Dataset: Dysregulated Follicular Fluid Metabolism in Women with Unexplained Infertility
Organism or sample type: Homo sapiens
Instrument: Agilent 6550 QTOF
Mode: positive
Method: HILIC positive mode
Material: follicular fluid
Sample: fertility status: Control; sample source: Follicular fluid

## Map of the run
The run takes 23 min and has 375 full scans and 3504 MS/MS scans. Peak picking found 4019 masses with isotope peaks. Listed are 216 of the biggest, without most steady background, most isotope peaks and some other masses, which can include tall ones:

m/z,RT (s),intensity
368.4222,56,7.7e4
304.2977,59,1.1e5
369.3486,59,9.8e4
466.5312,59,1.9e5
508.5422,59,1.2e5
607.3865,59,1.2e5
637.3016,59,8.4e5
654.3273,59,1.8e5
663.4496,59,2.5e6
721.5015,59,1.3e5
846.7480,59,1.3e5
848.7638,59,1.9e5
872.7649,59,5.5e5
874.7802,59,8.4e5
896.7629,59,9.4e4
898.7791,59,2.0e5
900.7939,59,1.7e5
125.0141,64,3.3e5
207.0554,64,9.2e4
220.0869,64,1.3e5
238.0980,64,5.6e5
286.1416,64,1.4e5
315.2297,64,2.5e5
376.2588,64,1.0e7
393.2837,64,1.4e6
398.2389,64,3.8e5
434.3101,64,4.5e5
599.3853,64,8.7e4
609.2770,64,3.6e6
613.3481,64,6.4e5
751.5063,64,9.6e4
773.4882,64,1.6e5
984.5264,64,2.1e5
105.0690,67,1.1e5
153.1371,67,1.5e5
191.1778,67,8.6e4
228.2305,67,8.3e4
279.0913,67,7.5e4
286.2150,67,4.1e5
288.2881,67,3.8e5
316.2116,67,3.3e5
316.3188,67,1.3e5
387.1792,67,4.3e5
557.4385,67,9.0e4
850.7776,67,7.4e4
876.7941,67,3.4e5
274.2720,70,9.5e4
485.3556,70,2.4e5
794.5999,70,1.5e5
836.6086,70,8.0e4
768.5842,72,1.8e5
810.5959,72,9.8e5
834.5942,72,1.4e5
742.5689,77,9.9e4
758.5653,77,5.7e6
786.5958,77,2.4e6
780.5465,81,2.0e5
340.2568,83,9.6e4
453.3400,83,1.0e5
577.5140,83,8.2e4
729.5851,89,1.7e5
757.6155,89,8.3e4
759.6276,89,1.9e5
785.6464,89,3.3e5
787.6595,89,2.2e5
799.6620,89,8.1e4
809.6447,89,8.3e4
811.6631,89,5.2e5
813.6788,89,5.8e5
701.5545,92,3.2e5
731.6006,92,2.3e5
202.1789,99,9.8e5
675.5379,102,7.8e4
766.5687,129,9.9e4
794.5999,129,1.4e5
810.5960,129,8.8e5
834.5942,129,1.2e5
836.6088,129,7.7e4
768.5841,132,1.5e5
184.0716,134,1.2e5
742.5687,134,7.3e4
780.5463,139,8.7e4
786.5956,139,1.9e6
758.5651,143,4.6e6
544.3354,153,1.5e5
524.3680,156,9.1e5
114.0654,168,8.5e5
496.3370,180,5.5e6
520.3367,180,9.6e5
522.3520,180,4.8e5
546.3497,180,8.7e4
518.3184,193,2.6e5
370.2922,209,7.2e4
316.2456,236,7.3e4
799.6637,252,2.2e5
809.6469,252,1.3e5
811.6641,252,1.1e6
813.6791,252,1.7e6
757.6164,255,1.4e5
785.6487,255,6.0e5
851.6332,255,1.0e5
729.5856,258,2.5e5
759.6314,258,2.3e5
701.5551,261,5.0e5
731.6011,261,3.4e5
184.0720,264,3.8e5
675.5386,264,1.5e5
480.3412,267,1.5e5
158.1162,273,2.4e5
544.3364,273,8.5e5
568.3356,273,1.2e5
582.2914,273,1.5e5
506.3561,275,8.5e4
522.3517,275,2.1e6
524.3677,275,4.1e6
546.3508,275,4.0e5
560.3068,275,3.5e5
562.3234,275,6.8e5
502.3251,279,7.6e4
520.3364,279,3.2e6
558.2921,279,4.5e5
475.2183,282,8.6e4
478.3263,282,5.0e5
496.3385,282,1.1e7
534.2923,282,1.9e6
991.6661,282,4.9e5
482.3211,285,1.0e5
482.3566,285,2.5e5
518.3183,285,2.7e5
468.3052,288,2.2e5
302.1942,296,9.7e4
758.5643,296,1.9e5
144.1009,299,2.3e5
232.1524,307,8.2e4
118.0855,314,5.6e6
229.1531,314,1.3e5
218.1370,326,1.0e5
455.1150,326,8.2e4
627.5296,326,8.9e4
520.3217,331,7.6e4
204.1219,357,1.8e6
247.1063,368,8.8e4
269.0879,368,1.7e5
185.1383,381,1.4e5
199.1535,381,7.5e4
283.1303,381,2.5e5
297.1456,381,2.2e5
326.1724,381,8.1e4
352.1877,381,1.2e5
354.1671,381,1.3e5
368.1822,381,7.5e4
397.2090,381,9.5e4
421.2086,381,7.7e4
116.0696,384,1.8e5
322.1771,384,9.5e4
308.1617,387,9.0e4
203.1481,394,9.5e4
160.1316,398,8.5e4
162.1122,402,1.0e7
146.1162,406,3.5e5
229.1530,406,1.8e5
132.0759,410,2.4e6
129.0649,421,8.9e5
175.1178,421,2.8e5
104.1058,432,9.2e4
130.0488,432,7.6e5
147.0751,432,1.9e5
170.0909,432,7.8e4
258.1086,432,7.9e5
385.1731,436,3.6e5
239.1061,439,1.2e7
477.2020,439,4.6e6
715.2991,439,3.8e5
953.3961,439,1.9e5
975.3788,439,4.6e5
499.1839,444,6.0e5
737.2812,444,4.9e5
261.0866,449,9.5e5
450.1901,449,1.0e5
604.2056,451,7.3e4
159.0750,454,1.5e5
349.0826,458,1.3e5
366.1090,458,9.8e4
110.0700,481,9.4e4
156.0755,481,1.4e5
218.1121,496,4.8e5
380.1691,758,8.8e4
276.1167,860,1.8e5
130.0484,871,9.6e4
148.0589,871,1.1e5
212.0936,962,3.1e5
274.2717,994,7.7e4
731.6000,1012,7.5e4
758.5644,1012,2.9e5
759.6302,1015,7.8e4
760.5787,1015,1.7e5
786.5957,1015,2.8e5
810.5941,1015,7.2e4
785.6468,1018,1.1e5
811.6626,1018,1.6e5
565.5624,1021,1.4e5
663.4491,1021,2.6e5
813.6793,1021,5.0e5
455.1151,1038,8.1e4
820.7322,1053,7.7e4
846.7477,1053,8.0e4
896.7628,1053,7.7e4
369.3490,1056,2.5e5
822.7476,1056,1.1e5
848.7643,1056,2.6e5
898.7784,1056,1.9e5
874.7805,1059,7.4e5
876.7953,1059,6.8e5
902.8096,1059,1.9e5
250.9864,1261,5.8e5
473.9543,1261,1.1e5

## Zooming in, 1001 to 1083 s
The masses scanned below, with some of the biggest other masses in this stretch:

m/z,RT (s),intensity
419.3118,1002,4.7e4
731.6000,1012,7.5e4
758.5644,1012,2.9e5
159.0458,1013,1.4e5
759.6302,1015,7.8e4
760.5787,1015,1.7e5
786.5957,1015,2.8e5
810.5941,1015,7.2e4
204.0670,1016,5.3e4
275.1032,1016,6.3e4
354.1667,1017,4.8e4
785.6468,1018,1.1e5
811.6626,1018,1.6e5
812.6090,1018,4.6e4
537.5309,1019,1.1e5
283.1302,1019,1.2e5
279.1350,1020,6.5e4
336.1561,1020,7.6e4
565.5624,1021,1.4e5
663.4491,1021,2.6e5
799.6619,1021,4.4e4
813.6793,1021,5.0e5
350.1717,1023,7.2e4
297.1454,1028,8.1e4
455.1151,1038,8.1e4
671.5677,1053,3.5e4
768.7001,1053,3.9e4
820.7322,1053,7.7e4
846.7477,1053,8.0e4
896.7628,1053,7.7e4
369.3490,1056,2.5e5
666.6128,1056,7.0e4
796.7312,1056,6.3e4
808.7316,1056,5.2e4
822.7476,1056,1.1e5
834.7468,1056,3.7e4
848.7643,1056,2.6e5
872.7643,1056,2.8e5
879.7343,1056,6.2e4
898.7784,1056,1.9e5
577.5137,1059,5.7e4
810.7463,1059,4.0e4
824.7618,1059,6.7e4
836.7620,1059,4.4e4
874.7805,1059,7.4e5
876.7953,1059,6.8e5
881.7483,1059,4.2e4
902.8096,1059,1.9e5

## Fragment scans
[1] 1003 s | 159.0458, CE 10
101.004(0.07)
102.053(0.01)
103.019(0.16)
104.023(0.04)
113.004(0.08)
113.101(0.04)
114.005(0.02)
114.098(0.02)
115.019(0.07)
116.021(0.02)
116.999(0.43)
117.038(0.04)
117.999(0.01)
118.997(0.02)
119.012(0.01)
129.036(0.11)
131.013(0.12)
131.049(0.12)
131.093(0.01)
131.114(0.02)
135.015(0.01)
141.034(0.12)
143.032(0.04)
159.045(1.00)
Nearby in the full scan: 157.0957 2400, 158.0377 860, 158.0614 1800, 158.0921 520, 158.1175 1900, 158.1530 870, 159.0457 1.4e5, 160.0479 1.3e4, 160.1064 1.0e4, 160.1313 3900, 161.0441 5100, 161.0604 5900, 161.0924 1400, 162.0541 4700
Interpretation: Precursor loses H2O to 141.034, CH2O to 129.036, C3H6 to 116.999, C2H6O to 113.004. No confident formula. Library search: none.

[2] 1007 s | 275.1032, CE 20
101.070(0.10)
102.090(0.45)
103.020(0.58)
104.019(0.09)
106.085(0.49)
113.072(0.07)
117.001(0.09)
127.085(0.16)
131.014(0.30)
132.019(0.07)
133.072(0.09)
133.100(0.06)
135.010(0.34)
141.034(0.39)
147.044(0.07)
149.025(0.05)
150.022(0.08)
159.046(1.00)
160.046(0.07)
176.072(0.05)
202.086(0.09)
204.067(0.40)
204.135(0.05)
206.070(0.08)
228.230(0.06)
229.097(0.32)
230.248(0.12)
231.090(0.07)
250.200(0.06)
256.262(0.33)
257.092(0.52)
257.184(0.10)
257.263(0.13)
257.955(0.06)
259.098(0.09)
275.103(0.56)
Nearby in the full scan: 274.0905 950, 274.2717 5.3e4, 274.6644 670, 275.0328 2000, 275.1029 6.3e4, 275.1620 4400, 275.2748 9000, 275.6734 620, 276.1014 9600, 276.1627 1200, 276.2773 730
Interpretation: Precursor loses H2O to 257.092, CH2O2 to 229.097. By mass alone: 133.100 C10H13+, 106.085 C4H12NO2+, 101.070 C4H9N2O+. No confident formula. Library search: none.

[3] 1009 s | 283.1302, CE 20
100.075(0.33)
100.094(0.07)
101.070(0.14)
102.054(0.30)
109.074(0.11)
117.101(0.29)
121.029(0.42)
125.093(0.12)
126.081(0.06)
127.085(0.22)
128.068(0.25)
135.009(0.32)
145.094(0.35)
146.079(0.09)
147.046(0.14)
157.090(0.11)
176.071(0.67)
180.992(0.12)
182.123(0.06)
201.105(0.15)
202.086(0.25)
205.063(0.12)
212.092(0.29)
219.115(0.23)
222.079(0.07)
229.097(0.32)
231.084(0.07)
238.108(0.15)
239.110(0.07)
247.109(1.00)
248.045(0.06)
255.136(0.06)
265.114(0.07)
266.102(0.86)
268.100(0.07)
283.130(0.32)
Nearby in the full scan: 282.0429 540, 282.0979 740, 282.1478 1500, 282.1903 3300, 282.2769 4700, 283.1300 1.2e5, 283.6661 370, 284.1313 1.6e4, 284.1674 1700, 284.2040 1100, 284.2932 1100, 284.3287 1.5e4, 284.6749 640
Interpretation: Ion C10H23N2O5S+, likely [M+H]+ of C10H22N2O5S; structure open.
Assigned peaks: 100.075: C5H10NO+; 101.070: C4H9N2O+; 102.054: C4H8NO2+; 117.101: C5H13N2O+; 127.085: C6H11N2O+; 135.009: C4H7O3S+; 146.079: C6H12NO3+; 147.046: C6H11O2S+; 201.105: C9H17N2OS+; 205.063: C7H13N2O3S+; 212.092: C7H18NO4S+; 219.115: C9H19N2O2S+; 238.108: C9H20NO4S+; 247.109: C10H19N2O3S+; 283.130: precursor

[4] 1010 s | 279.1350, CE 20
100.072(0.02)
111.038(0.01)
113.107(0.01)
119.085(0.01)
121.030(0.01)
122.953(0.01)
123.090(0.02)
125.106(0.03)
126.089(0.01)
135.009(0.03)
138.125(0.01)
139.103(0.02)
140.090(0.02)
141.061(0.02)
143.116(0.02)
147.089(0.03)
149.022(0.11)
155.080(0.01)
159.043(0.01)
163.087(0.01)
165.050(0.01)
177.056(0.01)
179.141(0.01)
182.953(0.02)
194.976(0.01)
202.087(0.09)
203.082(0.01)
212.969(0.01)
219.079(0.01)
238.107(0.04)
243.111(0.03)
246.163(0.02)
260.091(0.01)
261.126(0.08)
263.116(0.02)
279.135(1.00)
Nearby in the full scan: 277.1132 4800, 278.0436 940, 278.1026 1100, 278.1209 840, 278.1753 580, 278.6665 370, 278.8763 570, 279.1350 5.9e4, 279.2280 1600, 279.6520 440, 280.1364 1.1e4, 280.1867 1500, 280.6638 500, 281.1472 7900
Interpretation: By mass alone: 125.106 C7H13N2+, 119.085 C9H11+, 113.107 C6H13N2+. No confident formula. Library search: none.

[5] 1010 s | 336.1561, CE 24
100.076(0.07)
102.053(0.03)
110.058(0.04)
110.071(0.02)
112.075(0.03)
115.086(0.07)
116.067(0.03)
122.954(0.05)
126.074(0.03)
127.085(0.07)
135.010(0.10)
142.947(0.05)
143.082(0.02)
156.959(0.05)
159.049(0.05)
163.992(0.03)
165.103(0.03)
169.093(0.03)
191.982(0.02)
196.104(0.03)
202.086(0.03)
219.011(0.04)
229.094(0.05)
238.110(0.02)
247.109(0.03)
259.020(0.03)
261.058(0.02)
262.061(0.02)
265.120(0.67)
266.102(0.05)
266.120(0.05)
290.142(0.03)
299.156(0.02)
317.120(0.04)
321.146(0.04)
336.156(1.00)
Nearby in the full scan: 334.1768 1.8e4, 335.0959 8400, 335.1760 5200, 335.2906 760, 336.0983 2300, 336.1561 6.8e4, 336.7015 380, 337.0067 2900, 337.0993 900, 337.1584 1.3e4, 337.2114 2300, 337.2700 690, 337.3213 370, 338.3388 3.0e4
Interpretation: By mass alone: 115.086 C5H11N2O+. Candidate ion formulas, none certain: C13H26N3O5S+ 0.09. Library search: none.

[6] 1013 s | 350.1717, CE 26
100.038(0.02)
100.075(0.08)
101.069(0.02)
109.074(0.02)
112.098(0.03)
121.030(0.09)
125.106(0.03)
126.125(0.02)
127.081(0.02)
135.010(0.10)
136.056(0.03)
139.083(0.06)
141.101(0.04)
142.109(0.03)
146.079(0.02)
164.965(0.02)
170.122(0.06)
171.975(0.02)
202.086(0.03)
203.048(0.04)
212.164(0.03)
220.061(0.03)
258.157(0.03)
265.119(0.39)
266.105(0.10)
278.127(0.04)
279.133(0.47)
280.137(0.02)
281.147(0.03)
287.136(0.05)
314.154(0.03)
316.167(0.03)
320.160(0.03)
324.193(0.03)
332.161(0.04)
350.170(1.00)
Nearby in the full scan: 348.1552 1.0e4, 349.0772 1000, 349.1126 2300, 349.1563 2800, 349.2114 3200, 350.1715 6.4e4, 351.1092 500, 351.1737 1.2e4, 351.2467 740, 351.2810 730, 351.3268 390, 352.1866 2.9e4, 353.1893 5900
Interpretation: Likely iron adduct ion: FeC15H34O5+.

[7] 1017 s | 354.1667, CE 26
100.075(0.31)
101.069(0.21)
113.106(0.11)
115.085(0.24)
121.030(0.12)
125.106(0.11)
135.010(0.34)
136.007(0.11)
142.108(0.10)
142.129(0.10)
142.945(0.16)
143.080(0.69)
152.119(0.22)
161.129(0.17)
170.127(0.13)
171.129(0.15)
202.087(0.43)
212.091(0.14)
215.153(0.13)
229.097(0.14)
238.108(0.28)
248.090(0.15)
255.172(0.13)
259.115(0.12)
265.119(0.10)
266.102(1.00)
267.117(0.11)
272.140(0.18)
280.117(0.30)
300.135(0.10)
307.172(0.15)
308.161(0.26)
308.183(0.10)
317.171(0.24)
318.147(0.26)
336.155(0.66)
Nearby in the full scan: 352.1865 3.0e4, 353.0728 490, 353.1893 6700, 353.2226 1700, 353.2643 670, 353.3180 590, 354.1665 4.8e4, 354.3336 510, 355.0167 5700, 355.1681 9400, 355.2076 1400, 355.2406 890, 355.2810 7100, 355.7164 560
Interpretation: Precursor loses CH2O2 to 308.161. By mass alone: 170.127 C8H16N3O+, 143.080 C6H11N2O2+, 142.108 C5H12N5+, 125.106 C7H13N2+, 113.106 C6H13N2+, 100.075 C5H10NO+. No confident formula. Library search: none.

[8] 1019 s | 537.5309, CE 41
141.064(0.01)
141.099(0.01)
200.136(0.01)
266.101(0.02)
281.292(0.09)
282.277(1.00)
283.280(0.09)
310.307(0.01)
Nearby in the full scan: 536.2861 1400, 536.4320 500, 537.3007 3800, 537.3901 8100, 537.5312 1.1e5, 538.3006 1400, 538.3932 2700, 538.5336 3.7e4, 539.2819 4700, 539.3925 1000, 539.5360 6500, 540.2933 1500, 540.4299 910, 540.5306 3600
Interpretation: [M+H]+ of C34H68N2O2; a weak lead is N-[2-(hexadecanoylamino)ethyl]hexadecanamide, CCCCCCCCCCCCCCCC(=O)NCCNC(=O)CCCCCCCCCCCCCCC or something close to it.
Assigned peaks: 281.292: C18H37N2+; 282.277: C18H36NO+

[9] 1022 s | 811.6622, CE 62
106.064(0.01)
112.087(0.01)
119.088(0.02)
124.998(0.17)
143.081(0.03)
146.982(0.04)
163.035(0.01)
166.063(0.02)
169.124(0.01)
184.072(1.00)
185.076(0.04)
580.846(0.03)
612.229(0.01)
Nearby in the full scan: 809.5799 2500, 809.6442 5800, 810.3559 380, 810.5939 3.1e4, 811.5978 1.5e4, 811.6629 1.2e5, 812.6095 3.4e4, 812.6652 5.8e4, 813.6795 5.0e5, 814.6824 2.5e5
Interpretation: Tentatively the lipid SM 42:3;O2 (C47H91N2O6P, [M+H]+).
Assigned peaks: 184.072: C5H15NO4P+

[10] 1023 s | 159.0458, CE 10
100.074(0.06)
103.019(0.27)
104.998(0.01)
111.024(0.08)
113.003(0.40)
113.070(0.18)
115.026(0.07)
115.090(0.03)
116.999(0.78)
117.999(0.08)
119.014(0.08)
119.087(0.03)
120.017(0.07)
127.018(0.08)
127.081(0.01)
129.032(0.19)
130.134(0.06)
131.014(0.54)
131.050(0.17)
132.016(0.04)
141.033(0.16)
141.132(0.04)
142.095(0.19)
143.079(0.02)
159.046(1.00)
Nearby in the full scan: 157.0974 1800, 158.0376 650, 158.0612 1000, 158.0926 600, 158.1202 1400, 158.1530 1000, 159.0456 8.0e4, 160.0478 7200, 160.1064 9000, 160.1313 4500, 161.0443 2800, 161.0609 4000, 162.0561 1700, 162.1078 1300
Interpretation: Precursor loses CO to 131.050, C2H4 to 131.014, C3H6 to 116.999, C2H6O to 113.003. By mass alone: 113.070 C5H9N2O+. No confident formula. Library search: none.

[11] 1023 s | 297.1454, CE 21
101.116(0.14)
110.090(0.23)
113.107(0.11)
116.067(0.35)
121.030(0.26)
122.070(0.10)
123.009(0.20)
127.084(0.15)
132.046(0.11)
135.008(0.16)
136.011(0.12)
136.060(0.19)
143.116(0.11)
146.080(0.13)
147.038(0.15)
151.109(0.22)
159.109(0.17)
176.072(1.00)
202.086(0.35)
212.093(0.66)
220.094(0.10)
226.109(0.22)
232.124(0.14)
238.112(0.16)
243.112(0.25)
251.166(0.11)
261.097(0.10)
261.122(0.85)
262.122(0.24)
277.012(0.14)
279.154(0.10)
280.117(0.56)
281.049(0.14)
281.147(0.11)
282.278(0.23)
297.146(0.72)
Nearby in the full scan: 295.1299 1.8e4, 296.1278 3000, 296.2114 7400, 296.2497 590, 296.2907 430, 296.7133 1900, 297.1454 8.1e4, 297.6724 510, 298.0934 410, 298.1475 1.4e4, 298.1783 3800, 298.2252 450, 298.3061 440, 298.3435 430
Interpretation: By mass alone: 146.080 C6H12NO3+, 122.070 C6H8N3+, 113.107 C6H13N2+. No confident formula. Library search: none.

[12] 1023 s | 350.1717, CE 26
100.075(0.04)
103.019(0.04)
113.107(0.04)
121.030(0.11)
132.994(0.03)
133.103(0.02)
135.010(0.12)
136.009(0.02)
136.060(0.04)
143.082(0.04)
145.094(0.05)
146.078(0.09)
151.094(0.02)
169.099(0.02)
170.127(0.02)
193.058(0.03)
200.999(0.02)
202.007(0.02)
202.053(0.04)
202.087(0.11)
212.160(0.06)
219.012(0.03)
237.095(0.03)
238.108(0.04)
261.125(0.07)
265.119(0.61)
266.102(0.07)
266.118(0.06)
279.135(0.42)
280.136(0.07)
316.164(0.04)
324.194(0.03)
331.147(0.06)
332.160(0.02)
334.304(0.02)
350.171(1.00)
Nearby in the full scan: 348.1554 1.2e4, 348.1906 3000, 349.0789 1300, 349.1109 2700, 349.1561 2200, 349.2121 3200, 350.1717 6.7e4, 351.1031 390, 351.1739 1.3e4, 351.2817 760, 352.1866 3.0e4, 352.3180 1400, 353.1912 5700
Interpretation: By mass alone: 100.075 C5H10NO+. Candidate ion formulas, none certain: C14H28N3O5S+ 0.22. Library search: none.

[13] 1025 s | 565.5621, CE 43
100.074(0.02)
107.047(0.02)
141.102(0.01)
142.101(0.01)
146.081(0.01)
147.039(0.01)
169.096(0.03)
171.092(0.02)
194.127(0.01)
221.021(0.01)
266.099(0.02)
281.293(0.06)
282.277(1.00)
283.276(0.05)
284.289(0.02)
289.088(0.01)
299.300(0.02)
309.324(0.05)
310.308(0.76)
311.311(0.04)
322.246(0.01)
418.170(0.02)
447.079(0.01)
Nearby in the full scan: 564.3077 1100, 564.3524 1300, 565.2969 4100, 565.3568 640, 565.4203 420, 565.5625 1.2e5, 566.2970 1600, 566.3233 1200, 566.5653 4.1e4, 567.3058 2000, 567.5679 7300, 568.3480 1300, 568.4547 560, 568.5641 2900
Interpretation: Likely N-[2-(hexadecanoylamino)ethyl]octadecanamide, CCCCCCCCCCCCCCCCCC(=O)NCCNC(=O)CCCCCCCCCCCCCCC or a close isomer (C36H72N2O2, [M+H]+).
Assigned peaks: 281.293: C18H37N2+; 282.277: C18H36NO+; 309.324: C20H41N2+; 310.308: C20H40NO+

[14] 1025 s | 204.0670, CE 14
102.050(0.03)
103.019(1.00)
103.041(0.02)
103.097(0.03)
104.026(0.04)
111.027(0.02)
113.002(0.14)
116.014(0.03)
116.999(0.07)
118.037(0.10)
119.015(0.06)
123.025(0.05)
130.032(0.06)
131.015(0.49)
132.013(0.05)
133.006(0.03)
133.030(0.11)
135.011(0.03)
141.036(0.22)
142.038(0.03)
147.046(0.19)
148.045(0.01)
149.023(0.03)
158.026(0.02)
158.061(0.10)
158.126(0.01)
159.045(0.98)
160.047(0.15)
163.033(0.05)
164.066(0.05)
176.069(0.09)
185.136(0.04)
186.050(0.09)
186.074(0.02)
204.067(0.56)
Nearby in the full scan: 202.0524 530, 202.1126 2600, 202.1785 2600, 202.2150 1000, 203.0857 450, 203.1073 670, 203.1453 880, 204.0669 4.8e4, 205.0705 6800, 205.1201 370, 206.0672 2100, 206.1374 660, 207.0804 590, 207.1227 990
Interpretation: Precursor loses CH3NO to 159.045, CH2O2 to 158.061. No confident formula. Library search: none.

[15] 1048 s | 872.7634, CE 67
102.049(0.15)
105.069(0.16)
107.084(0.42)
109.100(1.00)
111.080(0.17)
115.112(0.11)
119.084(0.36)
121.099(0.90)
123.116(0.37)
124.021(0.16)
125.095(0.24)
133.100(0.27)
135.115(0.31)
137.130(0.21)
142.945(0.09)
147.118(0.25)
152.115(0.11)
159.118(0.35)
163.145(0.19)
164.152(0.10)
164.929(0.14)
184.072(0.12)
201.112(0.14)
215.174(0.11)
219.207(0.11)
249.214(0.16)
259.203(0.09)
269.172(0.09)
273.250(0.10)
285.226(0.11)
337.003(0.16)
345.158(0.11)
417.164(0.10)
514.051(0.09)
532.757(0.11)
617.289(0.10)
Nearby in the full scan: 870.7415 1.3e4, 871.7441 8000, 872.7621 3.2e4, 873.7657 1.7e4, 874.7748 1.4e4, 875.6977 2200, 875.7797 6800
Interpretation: Ion formula probably C55H102NO6+.
Assigned peaks: 105.069: C8H9+; 107.084: C8H11+; 109.100: C8H13+; 111.080: C7H11O+; 119.084: C9H11+; 123.116: C9H15+; 125.095: C8H13O+; 133.100: C10H13+; 135.115: C10H15+; 137.130: C10H17+; 259.203: C18H27O+; 269.172: C15H25O4+

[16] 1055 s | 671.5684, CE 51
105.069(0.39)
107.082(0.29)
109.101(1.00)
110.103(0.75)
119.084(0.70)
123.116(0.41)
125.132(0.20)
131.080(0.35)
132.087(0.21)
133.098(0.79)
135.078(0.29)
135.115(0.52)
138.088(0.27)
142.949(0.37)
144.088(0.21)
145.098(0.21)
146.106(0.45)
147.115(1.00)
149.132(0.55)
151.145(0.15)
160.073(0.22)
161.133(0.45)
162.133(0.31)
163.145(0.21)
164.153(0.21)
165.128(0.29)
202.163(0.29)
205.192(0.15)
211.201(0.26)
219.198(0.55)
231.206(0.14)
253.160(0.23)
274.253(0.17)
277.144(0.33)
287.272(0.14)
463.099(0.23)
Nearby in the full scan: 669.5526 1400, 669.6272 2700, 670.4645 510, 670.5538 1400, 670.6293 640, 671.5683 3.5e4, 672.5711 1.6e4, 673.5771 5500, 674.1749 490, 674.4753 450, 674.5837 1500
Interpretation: Ion formula C45H76NaO2+; adduct and structure open. This ion alone may not settle the call.

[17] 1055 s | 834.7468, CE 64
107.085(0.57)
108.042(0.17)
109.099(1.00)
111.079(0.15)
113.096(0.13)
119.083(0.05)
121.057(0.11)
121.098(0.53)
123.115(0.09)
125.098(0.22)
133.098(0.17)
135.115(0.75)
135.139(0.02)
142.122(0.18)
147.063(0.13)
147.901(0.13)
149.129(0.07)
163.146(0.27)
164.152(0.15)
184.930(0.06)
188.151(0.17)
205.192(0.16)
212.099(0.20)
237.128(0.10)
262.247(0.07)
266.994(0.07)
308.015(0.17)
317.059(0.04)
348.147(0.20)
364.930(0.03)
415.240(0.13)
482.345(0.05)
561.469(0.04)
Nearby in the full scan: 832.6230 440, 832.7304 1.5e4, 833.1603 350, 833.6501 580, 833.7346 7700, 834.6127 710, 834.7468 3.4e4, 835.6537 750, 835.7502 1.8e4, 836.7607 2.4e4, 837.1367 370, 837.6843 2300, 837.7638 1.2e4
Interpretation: By mass alone: 163.146 C12H19+, 142.122 C8H16NO+, 135.115 C10H15+, 123.115 C9H15+, 107.085 C8H11+. No confident formula. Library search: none.

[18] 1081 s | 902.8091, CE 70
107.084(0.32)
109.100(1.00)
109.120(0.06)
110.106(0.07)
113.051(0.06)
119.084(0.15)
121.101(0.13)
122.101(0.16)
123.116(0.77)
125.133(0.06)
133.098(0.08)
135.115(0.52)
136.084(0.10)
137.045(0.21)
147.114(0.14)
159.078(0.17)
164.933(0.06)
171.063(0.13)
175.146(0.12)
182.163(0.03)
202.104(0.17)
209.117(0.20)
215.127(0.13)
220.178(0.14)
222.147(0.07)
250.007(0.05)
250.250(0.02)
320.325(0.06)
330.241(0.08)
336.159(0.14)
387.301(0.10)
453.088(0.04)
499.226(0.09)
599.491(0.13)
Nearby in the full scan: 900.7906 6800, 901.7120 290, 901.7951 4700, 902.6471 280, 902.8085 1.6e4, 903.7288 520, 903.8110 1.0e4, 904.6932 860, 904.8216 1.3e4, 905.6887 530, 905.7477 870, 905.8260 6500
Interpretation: Ion formula probably C57H108NO6+.
Assigned peaks: 107.084: C8H11+; 109.100: C8H13+; 119.084: C9H11+; 123.116: C9H15+; 135.115: C10H15+; 159.078: C11H11O+; 171.063: C8H11O4+; 175.146: C13H19+; 222.147: C13H20NO2+; 330.241: C21H32NO2+; 387.301: C29H39+

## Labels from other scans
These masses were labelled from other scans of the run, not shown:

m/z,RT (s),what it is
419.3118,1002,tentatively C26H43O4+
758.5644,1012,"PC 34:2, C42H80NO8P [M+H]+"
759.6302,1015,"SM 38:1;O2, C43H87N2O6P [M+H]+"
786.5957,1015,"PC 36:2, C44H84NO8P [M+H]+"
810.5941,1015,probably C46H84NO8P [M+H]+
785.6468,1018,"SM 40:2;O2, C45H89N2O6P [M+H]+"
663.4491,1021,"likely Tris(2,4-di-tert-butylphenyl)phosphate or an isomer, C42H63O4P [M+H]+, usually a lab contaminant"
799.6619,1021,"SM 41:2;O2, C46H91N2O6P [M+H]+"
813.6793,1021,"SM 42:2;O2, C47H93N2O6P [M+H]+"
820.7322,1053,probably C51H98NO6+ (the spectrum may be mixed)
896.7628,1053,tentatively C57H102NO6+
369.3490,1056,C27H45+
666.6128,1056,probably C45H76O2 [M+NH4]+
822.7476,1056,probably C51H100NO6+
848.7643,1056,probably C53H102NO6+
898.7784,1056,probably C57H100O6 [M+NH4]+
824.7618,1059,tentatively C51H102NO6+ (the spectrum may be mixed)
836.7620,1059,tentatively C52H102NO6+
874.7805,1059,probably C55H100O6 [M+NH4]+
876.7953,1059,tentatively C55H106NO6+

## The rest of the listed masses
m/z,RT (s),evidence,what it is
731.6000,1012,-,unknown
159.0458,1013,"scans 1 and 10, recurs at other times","unknown (perhaps background, or a peak's tail)"
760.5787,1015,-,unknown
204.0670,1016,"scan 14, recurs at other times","unknown (perhaps background, or a peak's tail)"
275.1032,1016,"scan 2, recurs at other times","unknown (perhaps background, or a peak's tail)"
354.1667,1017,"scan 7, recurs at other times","unknown (perhaps background, or a peak's tail)"
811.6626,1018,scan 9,"tentatively SM 42:3;O2, C47H91N2O6P [M+H]+"
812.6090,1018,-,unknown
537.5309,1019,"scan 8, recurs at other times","tentatively N-[2-(hexadecanoylamino)ethyl]hexadecanamide or an isomer, C34H68N2O2 [M+H]+, usually a lab contaminant (perhaps background, or a peak's tail)"
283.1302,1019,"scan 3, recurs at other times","probably C10H22N2O5S [M+H]+ (perhaps background, or a peak's tail)"
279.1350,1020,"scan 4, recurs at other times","unknown (perhaps background, or a peak's tail)"
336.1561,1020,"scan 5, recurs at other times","unknown (perhaps background, or a peak's tail)"
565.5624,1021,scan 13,"likely N-[2-(hexadecanoylamino)ethyl]octadecanamide or an isomer, C36H72N2O2 [M+H]+, usually a lab contaminant"
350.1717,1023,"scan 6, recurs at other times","probably an iron adduct ion (perhaps background, or a peak's tail)"
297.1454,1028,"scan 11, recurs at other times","unknown (perhaps background, or a peak's tail)"
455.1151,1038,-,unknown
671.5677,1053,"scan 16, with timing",probably [M+Na]+ of the molecule that gives 666.6128 (C45H76O2)
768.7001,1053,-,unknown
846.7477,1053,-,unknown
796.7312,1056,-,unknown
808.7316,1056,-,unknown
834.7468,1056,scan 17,unknown
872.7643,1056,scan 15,tentatively C55H102NO6+
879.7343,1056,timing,probably [M+Na]+ of the molecule that gives 874.7805 (C55H100O6)
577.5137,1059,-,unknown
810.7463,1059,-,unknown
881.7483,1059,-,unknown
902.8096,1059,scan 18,tentatively C57H108NO6+

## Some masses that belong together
- At 1056 s, 2 masses probably come from one molecule, C45H76O2: 666.6128 [M+NH4]+ and 671.5677 [M+Na]+.
- At 1059 s, 2 masses probably come from one molecule, C55H100O6: 874.7805 [M+NH4]+ and 879.7343 [M+Na]+.